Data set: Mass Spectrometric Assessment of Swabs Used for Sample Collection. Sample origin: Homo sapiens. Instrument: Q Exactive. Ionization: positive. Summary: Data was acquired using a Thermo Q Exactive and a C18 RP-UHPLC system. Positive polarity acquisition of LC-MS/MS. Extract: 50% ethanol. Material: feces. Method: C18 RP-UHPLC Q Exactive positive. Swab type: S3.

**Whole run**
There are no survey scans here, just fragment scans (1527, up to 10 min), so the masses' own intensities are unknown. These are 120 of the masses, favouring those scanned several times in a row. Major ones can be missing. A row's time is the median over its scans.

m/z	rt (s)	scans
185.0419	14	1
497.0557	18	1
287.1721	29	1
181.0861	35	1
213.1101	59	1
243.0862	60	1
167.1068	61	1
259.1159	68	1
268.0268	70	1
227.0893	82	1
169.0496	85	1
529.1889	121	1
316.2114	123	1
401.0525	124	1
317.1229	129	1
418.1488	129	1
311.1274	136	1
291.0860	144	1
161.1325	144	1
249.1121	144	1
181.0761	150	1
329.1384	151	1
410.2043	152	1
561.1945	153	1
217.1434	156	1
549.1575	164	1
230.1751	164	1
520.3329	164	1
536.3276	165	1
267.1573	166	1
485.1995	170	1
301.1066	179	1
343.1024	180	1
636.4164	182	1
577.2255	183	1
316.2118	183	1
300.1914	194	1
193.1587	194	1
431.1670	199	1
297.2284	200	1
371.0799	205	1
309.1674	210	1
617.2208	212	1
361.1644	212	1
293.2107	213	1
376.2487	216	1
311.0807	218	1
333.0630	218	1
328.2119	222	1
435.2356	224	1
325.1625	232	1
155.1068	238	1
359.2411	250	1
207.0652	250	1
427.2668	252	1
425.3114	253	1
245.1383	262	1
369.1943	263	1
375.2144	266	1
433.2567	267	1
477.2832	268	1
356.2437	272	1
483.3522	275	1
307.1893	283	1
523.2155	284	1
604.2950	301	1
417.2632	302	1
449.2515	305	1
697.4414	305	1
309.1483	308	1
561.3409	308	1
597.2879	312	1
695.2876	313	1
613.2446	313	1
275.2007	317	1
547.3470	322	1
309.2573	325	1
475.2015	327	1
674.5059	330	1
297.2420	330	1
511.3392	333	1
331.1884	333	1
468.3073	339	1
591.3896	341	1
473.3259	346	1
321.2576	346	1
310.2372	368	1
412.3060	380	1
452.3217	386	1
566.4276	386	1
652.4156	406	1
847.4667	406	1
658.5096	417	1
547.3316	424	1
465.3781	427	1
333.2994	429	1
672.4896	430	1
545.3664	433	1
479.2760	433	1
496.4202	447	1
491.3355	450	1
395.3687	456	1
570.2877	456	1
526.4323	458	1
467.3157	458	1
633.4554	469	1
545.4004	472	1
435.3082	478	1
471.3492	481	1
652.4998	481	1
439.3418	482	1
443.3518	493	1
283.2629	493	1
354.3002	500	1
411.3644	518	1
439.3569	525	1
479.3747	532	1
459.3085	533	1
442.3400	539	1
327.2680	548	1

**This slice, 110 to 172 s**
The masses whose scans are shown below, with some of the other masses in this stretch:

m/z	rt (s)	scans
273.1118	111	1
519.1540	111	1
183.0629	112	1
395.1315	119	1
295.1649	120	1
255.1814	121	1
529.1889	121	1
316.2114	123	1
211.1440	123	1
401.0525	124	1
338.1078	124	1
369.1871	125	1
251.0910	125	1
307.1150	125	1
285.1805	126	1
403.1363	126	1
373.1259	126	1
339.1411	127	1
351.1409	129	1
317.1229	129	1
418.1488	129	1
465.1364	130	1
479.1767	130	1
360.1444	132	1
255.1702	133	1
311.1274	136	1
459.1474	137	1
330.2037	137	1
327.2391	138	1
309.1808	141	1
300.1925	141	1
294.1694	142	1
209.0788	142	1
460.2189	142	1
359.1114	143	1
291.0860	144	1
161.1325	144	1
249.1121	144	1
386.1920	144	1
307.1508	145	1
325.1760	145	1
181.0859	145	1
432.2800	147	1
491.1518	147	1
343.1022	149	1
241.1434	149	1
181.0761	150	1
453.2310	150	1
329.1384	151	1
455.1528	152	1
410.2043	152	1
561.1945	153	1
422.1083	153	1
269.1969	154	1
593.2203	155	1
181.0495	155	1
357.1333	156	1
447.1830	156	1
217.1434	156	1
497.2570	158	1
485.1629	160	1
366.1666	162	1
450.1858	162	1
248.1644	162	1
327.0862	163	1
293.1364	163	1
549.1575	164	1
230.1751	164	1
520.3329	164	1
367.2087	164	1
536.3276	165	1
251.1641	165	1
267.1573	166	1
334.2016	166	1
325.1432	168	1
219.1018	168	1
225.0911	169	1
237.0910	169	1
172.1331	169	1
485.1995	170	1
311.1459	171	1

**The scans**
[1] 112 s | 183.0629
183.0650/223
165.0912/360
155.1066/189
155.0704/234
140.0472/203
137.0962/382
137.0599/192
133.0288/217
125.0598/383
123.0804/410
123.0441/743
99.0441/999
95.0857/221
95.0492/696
Small ions: 99.0441 C5H7O2+. Formula: undetermined. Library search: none.

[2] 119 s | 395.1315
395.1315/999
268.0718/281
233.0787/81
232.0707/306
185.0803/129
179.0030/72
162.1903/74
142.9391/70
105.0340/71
[M+Na]+ of C17H24O9: Syringin, COc1cc(C=CCO)cc(OC)c1OC1OC(CO)C(O)C(O)C1O, or an isomer much like it. Class: Organooxygen compounds.
Fragment ions:
  105.0340 C7H5O+
  185.0803 C9H13O4+
  232.0707 C11H13NaO4+•
  233.0787 C11H14NaO4+
  395.1315 C17H24NaO9+ precursor

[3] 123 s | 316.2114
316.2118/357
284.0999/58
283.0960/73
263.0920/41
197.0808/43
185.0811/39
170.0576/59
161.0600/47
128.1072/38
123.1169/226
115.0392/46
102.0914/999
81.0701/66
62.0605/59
Likely formula C16H29NO5 ([M+H]+, ion C16H30NO5+).
Fragment ions:
  62.0605 C2H8NO+
  81.0701 C6H9+
  102.0914 C5H12NO+
  115.0392 C5H7O3+
  123.1169 C9H15+
  161.0600 C10H9O2+
  316.2118 C16H30NO5+ precursor
Chance of each structure for C16H29NO5 [M+H]+:
  COC(=O)CCC(=O)OCCN1C(C)(C)CC(O)CC1(C)C (0.11)
  CC1(C)CC(OC(=O)CCCC(=O)O)CC(C)(C)N1CCO (in silico) (0.03)
  COC(=O)CCC(=O)OC1CC(C)(C)N(CCO)C(C)(C)C1 (in silico) (0.03)
  none of these (0.83)

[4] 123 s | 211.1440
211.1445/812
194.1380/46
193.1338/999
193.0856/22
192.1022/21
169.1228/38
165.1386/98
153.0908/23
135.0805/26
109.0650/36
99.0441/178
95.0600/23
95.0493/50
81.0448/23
Likely formula C11H18N2O2 ([M+H]+, ion C11H19N2O2+).
Fragment ions:
  95.0493 C6H7O+
  99.0441 C5H7O2+
  165.1386 C10H17N2+
  193.1338 C11H17N2O+
  211.1445 C11H19N2O2+ precursor
Chance of each structure for C11H18N2O2 [M+H]+:
  8-(1H-imidazol-5-yl)octanoic acid, O=C(O)CCCCCCCc1cnc[nH]1 (0.49)
  none of these (0.51)

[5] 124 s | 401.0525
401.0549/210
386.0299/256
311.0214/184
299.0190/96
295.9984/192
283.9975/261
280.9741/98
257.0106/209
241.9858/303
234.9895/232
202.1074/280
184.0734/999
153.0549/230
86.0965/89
Small ions: 153.0549 C8H9O3+, 86.0965 C5H12N+. Formula: undetermined. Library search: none.

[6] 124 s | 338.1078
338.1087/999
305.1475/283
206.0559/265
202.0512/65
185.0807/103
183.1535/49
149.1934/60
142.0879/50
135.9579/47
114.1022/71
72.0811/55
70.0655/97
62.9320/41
Small ions: 114.1022 C5H12N3+, 72.0811 C4H10N+, 70.0655 C4H8N+. Formula: undetermined. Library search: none.

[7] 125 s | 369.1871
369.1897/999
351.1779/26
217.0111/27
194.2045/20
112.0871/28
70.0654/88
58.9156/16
Losses from the precursor: H2O to 351.1779. Small ions: 112.0871 C5H10N3+, 70.0654 C4H8N+. Tentative formulas, best first: C15H25N6O5+ 0.19. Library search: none.

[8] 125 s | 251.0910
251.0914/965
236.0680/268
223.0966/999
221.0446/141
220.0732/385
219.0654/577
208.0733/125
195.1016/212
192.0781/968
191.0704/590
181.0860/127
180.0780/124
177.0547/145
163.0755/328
Composition C13H15O5+; not identified further.
Fragment ions:
  163.0755 C10H11O2+
  177.0547 C10H9O3+
  180.0780 C10H12O3+•
  181.0860 C10H13O3+
  191.0704 C11H11O3+
  192.0781 C11H12O3+•
  195.1016 C11H15O3+
  208.0733 C11H12O4+•
  219.0654 C12H11O4+
  220.0732 C12H12O4+•
  221.0446 C11H9O5+
  223.0966 C12H15O4+
  236.0680 C12H12O5+•
  251.0914 C13H15O5+ precursor

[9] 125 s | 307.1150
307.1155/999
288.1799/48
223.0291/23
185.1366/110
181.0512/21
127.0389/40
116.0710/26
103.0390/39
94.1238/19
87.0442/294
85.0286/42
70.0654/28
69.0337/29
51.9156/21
Best ion formula, uncertain: C14H20NaO6+.
Fragment ions:
  69.0337 C4H5O+
  85.0286 C4H5O2+
  87.0442 C4H7O2+
  103.0390 C4H7O3+
  127.0389 C6H7O3+
  307.1155 C14H20NaO6+ precursor

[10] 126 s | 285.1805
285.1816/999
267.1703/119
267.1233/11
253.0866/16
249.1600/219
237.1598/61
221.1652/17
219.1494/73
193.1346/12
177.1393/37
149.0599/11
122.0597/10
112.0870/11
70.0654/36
Likely formula C14H24N2O4 ([M+H]+, ion C14H25N2O4+).
Fragment ions:
  70.0654 C4H8N+
  122.0597 C7H8NO+
  149.0599 C9H9O2+
  177.1393 C11H17N2+
  193.1346 C11H17N2O+
  219.1494 C13H19N2O+
  221.1652 C13H21N2O+
  237.1598 C13H21N2O2+
  249.1600 C14H21N2O2+
  267.1703 C14H23N2O3+
  285.1816 C14H25N2O4+ precursor
Chance of each structure for C14H24N2O4 [M+H]+:
  CC(C)(C)CCc1cn2c(n1)C(O)C(O)C(O)C2CO (0.16)
  CCCCCCc1cnc(C(O)C(O)C(O)CO)cn1 (in silico) (0.03)
  none of these (0.81)

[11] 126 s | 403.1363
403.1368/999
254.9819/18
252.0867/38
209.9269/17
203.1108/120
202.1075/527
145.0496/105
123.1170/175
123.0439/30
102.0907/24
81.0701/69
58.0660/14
Small ions: 123.1170 C9H15+, 123.0439 C7H7O2+, 81.0701 C6H9+. Formula: undetermined. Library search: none.

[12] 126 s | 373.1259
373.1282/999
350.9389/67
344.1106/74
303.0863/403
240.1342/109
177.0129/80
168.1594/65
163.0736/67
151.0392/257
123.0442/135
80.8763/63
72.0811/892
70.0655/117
Small ions: 123.0442 C7H7O2+, 72.0811 C4H10N+, 70.0655 C4H8N+. Formula: undetermined. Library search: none.

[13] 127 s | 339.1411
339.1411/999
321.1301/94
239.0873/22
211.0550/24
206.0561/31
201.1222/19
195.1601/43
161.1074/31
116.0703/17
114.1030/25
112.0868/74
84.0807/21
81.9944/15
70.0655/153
Losses from the precursor: H2O to 321.1301. Tentative formulas, best first: C13H19N6O5+ 0.70. Top candidate: [M+H]+ of C13H18N6O5. Under C13H19N6O5+: assigned ions: 321.1301 C13H17N6O4+, 206.0561 C9H8N3O3+, 195.1601 C10H19N4+, 161.1074 C10H13N2+, 116.0703 C5H10NO2+, 114.1030 C5H12N3+, 112.0868 C5H10N3+, 84.0807 C5H10N+, 70.0655 C4H8N+. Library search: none.

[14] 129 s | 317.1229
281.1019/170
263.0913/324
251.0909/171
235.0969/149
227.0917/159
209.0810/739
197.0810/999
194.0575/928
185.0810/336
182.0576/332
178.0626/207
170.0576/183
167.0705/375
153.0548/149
Likely formula C14H20O8 ([M+H]+, ion C14H21O8+).
Fragment ions:
  153.0548 C8H9O3+
  167.0705 C9H11O3+
  170.0576 C8H10O4+•
  178.0626 C10H10O3+•
  182.0576 C9H10O4+•
  185.0810 C9H13O4+
  194.0575 C10H10O4+•
  197.0810 C10H13O4+
  209.0810 C11H13O4+
  227.0917 C11H15O5+
  235.0969 C13H15O4+
  251.0909 C13H15O5+
  263.0913 C14H15O5+
  281.1019 C14H17O6+

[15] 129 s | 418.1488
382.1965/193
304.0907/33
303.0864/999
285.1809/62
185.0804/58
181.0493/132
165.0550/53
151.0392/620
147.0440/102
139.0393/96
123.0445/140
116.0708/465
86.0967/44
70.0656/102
Likely formula C21H23NO8 ([M+H]+, ion C21H24NO8+). Class: Flavonoids.
Fragment ions:
  70.0656 C4H8N+
  86.0967 C5H12N+
  116.0708 C5H10NO2+
  123.0445 C7H7O2+
  139.0393 C7H7O3+
  147.0440 C9H7O2+
  151.0392 C8H7O3+
  165.0550 C9H9O3+
  181.0493 C9H9O4+
  185.0804 C9H13O4+
  303.0864 C16H15O6+
Chance of each structure for C21H23NO8 [M+H]+:
  O=C(O)C1CCCN1Cc1c(O)cc(O)c2c1OC(c1ccc(O)c(O)c1)C(O)C2 (in silico) (0.17)
  none of these (0.83)

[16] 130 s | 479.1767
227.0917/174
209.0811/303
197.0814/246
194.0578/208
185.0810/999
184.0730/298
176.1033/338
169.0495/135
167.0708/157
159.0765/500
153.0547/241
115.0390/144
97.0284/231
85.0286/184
Small ions: 167.0708 C9H11O3+, 159.0765 C6H11N2O3+, 153.0547 C8H9O3+, 115.0390 C5H7O3+, 97.0284 C5H5O2+, 85.0286 C4H5O2+. Tentative formulas, best first: C21H27N4O9+ 0.17. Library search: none.

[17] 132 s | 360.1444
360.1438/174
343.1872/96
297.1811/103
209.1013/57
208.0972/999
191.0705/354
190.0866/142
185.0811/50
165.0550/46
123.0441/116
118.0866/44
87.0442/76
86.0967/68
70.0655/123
Likely formula C19H21NO6 ([M+H]+, ion C19H22NO6+). Class: Flavonoids.
Fragment ions:
  70.0655 C4H8N+
  86.0967 C5H12N+
  87.0442 C4H7O2+
  118.0866 C5H12NO2+
  123.0441 C7H7O2+
  165.0550 C9H9O3+
  185.0811 C9H13O4+
  190.0866 C11H12NO2+
  191.0705 C11H11O3+
  208.0972 C11H14NO3+
  360.1438 C19H22NO6+ precursor
Chance of each structure for C19H21NO6 [M+H]+:
  Oc1ccc(C2Oc3cc(O)c(C4CCCN4)c(O)c3CC2O)cc1O (in silico) (0.12)
  Oc1ccc(C2Oc3c(c(O)cc(O)c3C3CCCN3)CC2O)cc1O (in silico) (0.03)
  none of these (0.85)

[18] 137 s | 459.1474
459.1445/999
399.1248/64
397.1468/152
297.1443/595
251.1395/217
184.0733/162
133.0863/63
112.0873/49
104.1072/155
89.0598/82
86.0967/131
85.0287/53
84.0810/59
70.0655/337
Small ions: 133.0863 C6H13O3+, 112.0873 C5H10N3+, 104.1072 C5H14NO+, 89.0598 C4H9O2+, 86.0967 C5H12N+, 85.0287 C4H5O2+, 84.0810 C5H10N+, 70.0655 C4H8N+. Tentative formulas, best first: C16H23N6O10+ 0.46. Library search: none.

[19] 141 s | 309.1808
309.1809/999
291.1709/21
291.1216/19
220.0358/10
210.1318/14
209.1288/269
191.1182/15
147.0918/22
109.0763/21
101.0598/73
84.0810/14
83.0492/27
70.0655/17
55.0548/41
Best ion formula, uncertain: C16H25N2O4+.
Fragment ions:
  55.0548 C4H7+
  70.0655 C4H8N+
  83.0492 C5H7O+
  84.0810 C5H10N+
  101.0598 C5H9O2+
  109.0763 C6H9N2+
  147.0918 C9H11N2+
  191.1182 C11H15N2O+
  209.1288 C11H17N2O2+
  291.1709 C16H23N2O3+
  309.1809 C16H25N2O4+ precursor

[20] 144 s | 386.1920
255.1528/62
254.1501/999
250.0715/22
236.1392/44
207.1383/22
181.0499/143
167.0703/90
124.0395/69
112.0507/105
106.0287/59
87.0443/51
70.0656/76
Likely formula C17H27N3O7 ([M+H]+, ion C17H28N3O7+).
Fragment ions:
  70.0656 C4H8N+
  87.0443 C4H7O2+
  106.0287 C6H4NO+
  112.0507 C4H6N3O+
  124.0395 C6H6NO2+
  167.0703 C9H11O3+
  181.0499 C9H9O4+
  236.1392 C12H18N3O2+
  254.1501 C12H20N3O3+

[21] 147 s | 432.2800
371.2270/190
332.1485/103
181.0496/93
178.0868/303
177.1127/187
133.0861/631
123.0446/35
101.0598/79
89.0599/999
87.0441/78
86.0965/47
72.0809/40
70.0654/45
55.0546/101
Composition C18H42NO10+; not identified further.
Fragment ions:
  55.0546 C4H7+
  87.0441 C4H7O2+
  89.0599 C4H9O2+
  101.0598 C5H9O2+
  133.0861 C6H13O3+
  177.1127 C8H17O4+
  178.0868 C10H12NO2+
  181.0496 C9H9O4+
  371.2270 C16H35O9+

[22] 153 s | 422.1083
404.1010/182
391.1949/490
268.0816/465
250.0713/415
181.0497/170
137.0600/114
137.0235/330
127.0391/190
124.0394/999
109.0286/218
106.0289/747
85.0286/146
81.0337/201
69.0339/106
Likely formula C19H19NO10 ([M+H]+, ion C19H20NO10+).
Fragment ions:
  69.0339 C4H5O+
  81.0337 C5H5O+
  85.0286 C4H5O2+
  106.0289 C6H4NO+
  109.0286 C6H5O2+
  124.0394 C6H6NO2+
  127.0391 C6H7O3+
  137.0235 C7H5O3+
  137.0600 C8H9O2+
  181.0497 C9H9O4+
  250.0713 C12H12NO5+
  268.0816 C12H14NO6+

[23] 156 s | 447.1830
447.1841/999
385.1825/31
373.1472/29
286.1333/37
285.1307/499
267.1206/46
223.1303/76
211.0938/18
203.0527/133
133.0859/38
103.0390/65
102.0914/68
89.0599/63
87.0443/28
Likely formula C18H32O11 ([M+Na]+, ion C18H32NaO11+).
Fragment ions:
  87.0443 C4H7O2+
  89.0599 C4H9O2+
  103.0390 C4H7O3+
  133.0859 C6H13O3+
  203.0527 C6H12NaO6+
  223.1303 C11H20NaO3+
  267.1206 C12H20NaO5+
  285.1307 C12H22NaO6+
  373.1472 C15H26NaO9+
  385.1825 C17H30NaO8+
  447.1841 C18H32NaO11+ precursor

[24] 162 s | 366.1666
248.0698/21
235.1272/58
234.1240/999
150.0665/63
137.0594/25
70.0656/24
Losses from the precursor: C5H8O4 to 234.1240. Tentative formulas, best first: C17H24N3O6+ 0.11. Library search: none.

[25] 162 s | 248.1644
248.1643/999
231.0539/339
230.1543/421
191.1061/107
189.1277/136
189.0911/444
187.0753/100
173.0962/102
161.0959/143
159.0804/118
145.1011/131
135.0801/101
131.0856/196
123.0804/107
Composition C15H22NO2+; not identified further.
Fragment ions:
  123.0804 C8H11O+
  131.0856 C10H11+
  135.0801 C9H11O+
  145.1011 C11H13+
  159.0804 C11H11O+
  161.0959 C11H13O+
  173.0962 C12H13O+
  189.0911 C12H13O2+
  189.1277 C13H17O+
  191.1061 C12H15O2+
  230.1543 C15H20NO+
  248.1643 C15H22NO2+ precursor

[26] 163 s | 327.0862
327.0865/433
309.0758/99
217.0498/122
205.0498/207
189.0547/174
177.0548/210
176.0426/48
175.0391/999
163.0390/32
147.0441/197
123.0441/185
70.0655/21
Composition C18H15O6+; not identified further. Class: Flavonoids.
Fragment ions:
  123.0441 C7H7O2+
  147.0441 C9H7O2+
  175.0391 C10H7O3+
  177.0548 C10H9O3+
  189.0547 C11H9O3+
  205.0498 C11H9O4+
  217.0498 C12H9O4+
  309.0758 C18H13O5+
  327.0865 C18H15O6+ precursor

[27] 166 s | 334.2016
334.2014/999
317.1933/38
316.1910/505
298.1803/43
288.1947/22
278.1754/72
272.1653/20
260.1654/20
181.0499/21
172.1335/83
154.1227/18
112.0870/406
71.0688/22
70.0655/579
Likely formula C19H27NO4 ([M+H]+, ion C19H28NO4+).
Fragment ions:
  70.0655 C4H8N+
  172.1335 C9H18NO2+
  278.1754 C16H24NO3+
  298.1803 C19H24NO2+
  316.1910 C19H26NO3+
  334.2014 C19H28NO4+ precursor
Chance of each structure for C19H27NO4 [M+H]+:
  Drotebanol, COc1ccc2c(c1OC)C13CCN(C)C(C2)C1(O)CCC(O)C3 (0.41)
  Methiosetin, CC(O)C1C(=O)C(=C(O)C2C(C)C=CC3CCCCC32)C(=O)N1C (0.14)
  none of these (0.45)

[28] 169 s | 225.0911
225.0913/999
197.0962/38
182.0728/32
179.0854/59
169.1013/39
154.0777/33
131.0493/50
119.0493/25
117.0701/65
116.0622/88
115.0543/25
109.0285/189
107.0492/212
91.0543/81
Composition C15H13O2+; not identified further.
Fragment ions:
  91.0543 C7H7+
  107.0492 C7H7O+
  109.0285 C6H5O2+
  115.0543 C9H7+
  116.0622 C9H8+•
  117.0701 C9H9+
  119.0493 C8H7O+
  131.0493 C9H7O+
  154.0777 C12H10+•
  169.1013 C13H13+
  179.0854 C14H11+
  182.0728 C13H10O+•
  197.0962 C14H13O+
  225.0913 C15H13O2+ precursor

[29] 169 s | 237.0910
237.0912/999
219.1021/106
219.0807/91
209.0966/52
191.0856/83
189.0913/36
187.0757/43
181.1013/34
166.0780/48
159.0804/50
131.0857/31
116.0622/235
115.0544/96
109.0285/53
Composition C16H13O2+; not identified further.
Fragment ions:
  109.0285 C6H5O2+
  115.0544 C9H7+
  116.0622 C9H8+•
  166.0780 C13H10+•
  181.1013 C14H13+
  187.0757 C12H11O2+
  191.0856 C15H11+
  209.0966 C15H13O+
  219.0807 C16H11O+
  237.0912 C16H13O2+ precursor

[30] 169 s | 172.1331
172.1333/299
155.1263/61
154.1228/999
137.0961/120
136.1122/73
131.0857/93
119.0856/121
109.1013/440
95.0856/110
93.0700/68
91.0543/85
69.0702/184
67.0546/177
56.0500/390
Composition C9H18NO2+; not identified further. May be an in-source fragment.
Fragment ions:
  56.0500 C3H6N+
  67.0546 C5H7+
  69.0702 C5H9+
  91.0543 C7H7+
  93.0700 C7H9+
  95.0856 C7H11+
  109.1013 C8H13+
  119.0856 C9H11+
  136.1122 C9H14N+
  137.0961 C9H13O+
  154.1228 C9H16NO+
  172.1333 C9H18NO2+ precursor

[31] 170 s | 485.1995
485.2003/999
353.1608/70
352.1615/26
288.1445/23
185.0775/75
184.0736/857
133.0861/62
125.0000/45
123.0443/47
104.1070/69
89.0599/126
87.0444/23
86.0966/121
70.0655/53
Small ions: 133.0861 C6H13O3+, 123.0443 C7H7O2+, 104.1070 C5H14NO+, 89.0599 C4H9O2+, 86.0966 C5H12N+, 70.0655 C4H8N+. Formula: undetermined. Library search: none.

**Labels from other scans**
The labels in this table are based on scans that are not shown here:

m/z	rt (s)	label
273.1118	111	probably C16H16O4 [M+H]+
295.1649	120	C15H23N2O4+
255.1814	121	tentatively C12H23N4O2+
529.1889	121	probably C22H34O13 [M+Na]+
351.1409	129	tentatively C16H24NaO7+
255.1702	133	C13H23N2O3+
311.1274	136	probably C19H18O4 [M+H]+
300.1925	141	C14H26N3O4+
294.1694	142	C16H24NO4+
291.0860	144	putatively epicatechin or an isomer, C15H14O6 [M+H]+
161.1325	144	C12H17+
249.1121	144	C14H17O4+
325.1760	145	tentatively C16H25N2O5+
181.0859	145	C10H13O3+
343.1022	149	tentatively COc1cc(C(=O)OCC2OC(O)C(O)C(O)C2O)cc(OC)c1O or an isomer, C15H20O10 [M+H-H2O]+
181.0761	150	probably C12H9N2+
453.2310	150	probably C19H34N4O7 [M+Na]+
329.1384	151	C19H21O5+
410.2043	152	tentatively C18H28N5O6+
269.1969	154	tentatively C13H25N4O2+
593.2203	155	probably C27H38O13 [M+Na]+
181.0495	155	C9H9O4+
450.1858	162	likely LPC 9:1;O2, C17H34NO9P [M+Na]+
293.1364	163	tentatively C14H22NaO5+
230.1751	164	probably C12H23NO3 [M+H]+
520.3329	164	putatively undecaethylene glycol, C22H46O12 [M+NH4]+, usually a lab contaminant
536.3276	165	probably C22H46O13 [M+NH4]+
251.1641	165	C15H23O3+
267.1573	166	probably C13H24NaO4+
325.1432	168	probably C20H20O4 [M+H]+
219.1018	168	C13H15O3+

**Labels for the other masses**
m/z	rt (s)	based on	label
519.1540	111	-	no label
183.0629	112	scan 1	no label
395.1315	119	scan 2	Syringin or an isomer, C17H24O9 [M+Na]+
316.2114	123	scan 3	probably C16H29NO5 [M+H]+
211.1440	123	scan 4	probably C11H18N2O2 [M+H]+
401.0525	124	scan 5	no label
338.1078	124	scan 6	no label
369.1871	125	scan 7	no label
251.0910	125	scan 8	C13H15O5+
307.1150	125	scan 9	tentatively C14H20NaO6+
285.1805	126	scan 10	probably C14H24N2O4 [M+H]+
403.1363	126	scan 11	no label
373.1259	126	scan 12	no label
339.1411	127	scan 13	no label
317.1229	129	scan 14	probably C14H20O8 [M+H]+
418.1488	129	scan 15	probably C21H23NO8 [M+H]+
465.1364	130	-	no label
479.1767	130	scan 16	no label
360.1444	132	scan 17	probably C19H21NO6 [M+H]+
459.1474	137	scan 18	no label
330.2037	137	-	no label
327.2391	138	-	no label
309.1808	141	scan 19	tentatively C16H25N2O4+
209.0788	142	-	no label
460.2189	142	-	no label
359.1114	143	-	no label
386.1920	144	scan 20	probably C17H27N3O7 [M+H]+
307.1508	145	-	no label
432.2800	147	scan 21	C18H42NO10+
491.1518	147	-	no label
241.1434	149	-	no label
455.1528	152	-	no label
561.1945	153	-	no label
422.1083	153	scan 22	probably C19H19NO10 [M+H]+
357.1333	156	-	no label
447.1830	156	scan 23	probably C18H32O11 [M+Na]+
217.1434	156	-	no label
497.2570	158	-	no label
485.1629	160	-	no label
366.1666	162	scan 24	no label
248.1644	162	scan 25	C15H22NO2+
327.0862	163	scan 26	C18H15O6+
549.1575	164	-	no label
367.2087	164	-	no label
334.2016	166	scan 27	probably C19H27NO4 [M+H]+
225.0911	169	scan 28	C15H13O2+
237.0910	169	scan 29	C16H13O2+
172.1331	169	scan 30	C9H18NO2+
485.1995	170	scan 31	no label
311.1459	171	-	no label